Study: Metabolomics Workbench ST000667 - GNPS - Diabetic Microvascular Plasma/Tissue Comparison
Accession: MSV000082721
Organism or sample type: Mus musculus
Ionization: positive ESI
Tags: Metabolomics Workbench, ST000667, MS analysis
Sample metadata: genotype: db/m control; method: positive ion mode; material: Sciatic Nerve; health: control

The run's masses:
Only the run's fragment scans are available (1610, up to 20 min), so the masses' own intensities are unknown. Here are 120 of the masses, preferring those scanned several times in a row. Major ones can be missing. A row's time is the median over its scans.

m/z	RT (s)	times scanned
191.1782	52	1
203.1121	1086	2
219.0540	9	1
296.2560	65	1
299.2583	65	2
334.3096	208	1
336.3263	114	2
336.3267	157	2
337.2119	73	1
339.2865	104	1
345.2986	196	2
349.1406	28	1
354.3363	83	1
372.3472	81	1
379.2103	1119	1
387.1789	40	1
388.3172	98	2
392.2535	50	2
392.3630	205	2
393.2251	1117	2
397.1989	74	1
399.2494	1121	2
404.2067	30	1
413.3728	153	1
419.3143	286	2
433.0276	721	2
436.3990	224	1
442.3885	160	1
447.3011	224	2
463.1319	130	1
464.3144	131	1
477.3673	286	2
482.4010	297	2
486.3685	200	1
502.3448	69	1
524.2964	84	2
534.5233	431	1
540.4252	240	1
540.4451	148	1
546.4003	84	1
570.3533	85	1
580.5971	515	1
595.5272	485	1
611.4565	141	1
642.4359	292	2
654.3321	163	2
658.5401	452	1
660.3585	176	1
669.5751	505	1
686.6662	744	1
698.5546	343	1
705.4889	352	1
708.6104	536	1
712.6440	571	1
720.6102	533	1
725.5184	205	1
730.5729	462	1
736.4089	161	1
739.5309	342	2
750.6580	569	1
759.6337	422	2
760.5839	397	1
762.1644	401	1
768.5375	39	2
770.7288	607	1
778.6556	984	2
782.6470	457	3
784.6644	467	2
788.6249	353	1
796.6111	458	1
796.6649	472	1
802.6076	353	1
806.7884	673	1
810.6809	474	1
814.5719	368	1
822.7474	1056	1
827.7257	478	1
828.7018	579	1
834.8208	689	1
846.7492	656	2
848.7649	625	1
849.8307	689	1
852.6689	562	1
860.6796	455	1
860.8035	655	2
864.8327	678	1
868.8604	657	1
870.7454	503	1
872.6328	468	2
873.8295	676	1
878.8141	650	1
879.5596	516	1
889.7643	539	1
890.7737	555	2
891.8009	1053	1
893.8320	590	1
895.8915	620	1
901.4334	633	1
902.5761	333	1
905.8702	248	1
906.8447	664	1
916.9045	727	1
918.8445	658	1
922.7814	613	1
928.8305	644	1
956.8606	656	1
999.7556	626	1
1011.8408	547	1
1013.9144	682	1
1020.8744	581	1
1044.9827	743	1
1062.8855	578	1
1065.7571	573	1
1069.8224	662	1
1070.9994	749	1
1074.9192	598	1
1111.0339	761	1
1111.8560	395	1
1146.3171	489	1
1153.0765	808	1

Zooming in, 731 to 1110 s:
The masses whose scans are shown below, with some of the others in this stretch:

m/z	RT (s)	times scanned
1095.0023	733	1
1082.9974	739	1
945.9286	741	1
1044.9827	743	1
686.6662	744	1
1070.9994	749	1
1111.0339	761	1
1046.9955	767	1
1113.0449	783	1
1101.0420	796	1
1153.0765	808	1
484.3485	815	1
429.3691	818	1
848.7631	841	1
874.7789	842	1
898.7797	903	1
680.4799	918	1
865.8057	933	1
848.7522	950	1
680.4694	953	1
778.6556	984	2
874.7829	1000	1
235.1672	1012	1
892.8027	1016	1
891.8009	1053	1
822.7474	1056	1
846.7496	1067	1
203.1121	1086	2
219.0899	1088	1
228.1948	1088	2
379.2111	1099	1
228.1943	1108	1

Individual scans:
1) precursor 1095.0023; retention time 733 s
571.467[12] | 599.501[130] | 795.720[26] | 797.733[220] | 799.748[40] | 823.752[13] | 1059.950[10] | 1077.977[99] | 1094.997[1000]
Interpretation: Best ion formula, uncertain: C71H132NO6+.
Fragment ions: 795.720 C53H95O4+; 797.733 C53H97O4+; 823.752 C55H99O4+; 1077.977 C71H129O6+ loss of NH3; 1094.997 C71H132NO6+ precursor

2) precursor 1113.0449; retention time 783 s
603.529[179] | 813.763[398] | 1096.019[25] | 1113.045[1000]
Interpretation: Composition C72H138NO6+; not identified further. (p = 0.99). Likely class: Glycerolipids.
Fragment ions: 1096.019 C72H135O6+ loss of NH3; 1113.045 C72H138NO6+ precursor

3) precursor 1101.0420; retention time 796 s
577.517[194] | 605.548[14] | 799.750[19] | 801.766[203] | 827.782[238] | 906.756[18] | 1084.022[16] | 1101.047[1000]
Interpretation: Best ion formula, uncertain: C71H138NO6+.
Fragment ions: 799.750 C53H99O4+; 801.766 C53H101O4+; 827.782 C55H103O4+; 1084.022 C71H135O6+ loss of NH3; 1101.047 C71H138NO6+ precursor

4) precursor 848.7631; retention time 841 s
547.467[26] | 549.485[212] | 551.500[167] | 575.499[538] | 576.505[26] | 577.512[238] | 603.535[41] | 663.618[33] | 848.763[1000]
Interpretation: Precursor ion composition C53H102NO6+; no structure assigned.
Fragment ions: 549.485 C35H65O4+; 603.535 C39H71O4+; 848.763 C53H102NO6+ precursor

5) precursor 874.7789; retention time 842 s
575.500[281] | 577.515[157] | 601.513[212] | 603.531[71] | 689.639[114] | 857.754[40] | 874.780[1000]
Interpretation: Composition C55H104NO6+; not identified further. (p = 0.99). Likely class: Glycerolipids.
Fragment ions: 575.500 C37H67O4+; 577.515 C37H69O4+; 603.531 C39H71O4+; 857.754 C55H101O6+ loss of NH3; 874.780 C55H104NO6+ precursor

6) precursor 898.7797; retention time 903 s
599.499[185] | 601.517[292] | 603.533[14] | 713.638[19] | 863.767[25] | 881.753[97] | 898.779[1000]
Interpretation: [M+NH4]+ of TG 54:5, C57H100O6 (rule-based lipid annotation).
Fragment ions: 599.499 C39H67O4+; 601.517 C39H69O4+; 603.533 C39H71O4+; 881.753 C57H101O6+ loss of NH3; 898.779 C57H104NO6+ precursor

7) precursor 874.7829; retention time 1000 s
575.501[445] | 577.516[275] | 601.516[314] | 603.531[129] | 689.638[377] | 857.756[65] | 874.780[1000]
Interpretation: Composition C55H104NO6+; not identified further. (p = 0.99).
Fragment ions: 575.501 C37H67O4+; 577.516 C37H69O4+; 601.516 C39H69O4+; 603.531 C39H71O4+; 857.756 C55H101O6+ loss of NH3; 874.780 C55H104NO6+ precursor

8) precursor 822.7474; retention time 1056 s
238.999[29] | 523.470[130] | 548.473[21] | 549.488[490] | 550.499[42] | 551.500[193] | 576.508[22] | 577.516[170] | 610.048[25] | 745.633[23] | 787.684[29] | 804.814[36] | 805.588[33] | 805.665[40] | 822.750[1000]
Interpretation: Lipid: TG 48:1 (C51H96O6, [M+NH4]+).
Fragment ions: 523.470 C33H63O4+; 549.488 C35H65O4+; 551.500 C35H67O4+; 577.516 C37H69O4+; 822.750 C51H100NO6+ precursor

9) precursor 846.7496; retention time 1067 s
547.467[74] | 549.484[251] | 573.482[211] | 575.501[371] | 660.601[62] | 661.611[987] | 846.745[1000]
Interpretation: Level 3: TG 50:3 | C53H96O6 | [M+NH4]+. Sum composition; the individual chains are not resolved.
Fragment ions: 549.484 C35H65O4+; 575.501 C37H67O4+; 661.611 C43H81O4+

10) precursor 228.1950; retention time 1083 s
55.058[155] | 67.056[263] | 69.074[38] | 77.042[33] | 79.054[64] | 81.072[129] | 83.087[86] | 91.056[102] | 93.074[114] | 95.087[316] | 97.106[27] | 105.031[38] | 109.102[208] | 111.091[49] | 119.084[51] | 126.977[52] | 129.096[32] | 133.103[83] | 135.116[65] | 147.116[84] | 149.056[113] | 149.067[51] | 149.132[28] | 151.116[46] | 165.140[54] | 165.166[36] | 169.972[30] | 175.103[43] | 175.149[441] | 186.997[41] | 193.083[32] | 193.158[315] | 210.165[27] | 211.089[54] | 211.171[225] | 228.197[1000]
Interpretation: Composition C13H26NO2+; not identified further. (p = 1.00). Likely class: Fatty Acyls.
Fragment ions: 79.054 C6H7+; 83.087 C6H11+; 91.056 C7H7+; 95.087 C7H11+; 109.102 C8H13+; 147.116 C11H15+; 149.132 C11H17+; 165.166 C12H21+ loss of CH5NO2; 175.149 C13H19+ loss of 2 H2O + NH3; 193.158 C13H21O+ loss of H2O + NH3; 211.171 C13H23O2+ loss of NH3; 228.197 C13H26NO2+ precursor

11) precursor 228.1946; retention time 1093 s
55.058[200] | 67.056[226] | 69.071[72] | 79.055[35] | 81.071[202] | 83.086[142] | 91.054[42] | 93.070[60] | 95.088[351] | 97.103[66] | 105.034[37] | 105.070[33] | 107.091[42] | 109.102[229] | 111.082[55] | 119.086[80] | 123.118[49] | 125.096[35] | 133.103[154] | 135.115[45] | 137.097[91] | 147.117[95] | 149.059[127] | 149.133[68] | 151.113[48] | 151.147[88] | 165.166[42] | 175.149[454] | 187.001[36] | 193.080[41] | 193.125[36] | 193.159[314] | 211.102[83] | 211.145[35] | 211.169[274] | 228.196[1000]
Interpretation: Composition C13H26NO2+; not identified further. (p = 1.00). Likely class: Fatty Acyls.
Fragment ions: 69.071 C5H9+; 79.055 C6H7+; 81.071 C6H9+; 83.086 C6H11+; 91.054 C7H7+; 93.070 C7H9+; 97.103 C7H13+; 105.070 C8H9+; 109.102 C8H13+; 111.082 C7H11O+; 119.086 C9H11+; 123.118 C9H15+; 125.096 C8H13O+; 133.103 C10H13+; 147.117 C11H15+; 149.133 C11H17+; 151.113 C10H15O+; 175.149 C13H19+ loss of 2 H2O + NH3; 193.159 C13H21O+ loss of H2O + NH3; 211.169 C13H23O2+ loss of NH3; 228.196 C13H26NO2+ precursor

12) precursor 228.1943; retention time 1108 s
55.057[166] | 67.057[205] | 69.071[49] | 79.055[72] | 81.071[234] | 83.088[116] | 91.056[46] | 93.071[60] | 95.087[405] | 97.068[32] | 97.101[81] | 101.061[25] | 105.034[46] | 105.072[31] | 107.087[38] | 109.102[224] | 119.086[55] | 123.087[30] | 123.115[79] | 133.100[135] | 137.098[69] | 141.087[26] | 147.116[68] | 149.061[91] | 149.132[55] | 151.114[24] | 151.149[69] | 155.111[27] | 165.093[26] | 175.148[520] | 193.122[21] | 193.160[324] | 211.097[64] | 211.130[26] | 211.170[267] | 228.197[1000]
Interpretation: Composition C13H26NO2+; not identified further. (p = 1.00).
Fragment ions: 69.071 C5H9+; 79.055 C6H7+; 81.071 C6H9+; 91.056 C7H7+; 93.071 C7H9+; 95.087 C7H11+; 97.101 C7H13+; 101.061 C5H9O2+; 107.087 C8H11+; 109.102 C8H13+; 119.086 C9H11+; 149.132 C11H17+; 151.149 C11H19+ loss of C2H7NO2; 175.148 C13H19+ loss of 2 H2O + NH3; 193.160 C13H21O+ loss of H2O + NH3; 211.170 C13H23O2+ loss of NH3; 228.197 C13H26NO2+ precursor

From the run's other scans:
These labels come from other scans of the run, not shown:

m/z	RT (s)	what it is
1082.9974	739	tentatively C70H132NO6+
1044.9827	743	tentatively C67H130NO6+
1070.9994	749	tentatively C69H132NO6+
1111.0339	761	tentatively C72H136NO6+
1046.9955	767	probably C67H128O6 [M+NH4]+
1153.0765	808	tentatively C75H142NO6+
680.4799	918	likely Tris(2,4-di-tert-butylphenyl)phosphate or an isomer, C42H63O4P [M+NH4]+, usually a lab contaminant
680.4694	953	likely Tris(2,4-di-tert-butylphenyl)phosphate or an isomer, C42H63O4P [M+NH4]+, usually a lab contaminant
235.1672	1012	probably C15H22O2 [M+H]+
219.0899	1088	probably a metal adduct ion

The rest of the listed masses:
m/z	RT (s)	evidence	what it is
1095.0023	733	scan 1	tentatively C71H132NO6+
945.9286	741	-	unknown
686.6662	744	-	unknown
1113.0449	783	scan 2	C72H138NO6+
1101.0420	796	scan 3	tentatively C71H138NO6+
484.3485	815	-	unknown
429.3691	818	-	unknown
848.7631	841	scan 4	C53H102NO6+
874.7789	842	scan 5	C55H104NO6+
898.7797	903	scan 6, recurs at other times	TG 54:5, C57H100O6 [M+NH4]+ (perhaps background, or a peak's tail)
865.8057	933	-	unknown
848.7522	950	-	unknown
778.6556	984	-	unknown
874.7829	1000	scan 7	C55H104NO6+
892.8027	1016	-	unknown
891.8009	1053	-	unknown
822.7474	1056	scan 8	TG 48:1, C51H96O6 [M+NH4]+
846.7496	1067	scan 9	TG 50:3, C53H96O6 [M+NH4]+
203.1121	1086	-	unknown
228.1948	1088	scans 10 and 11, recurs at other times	C13H26NO2+ (perhaps background, or a peak's tail)
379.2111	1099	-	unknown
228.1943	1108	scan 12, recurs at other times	C13H26NO2+ (perhaps background, or a peak's tail)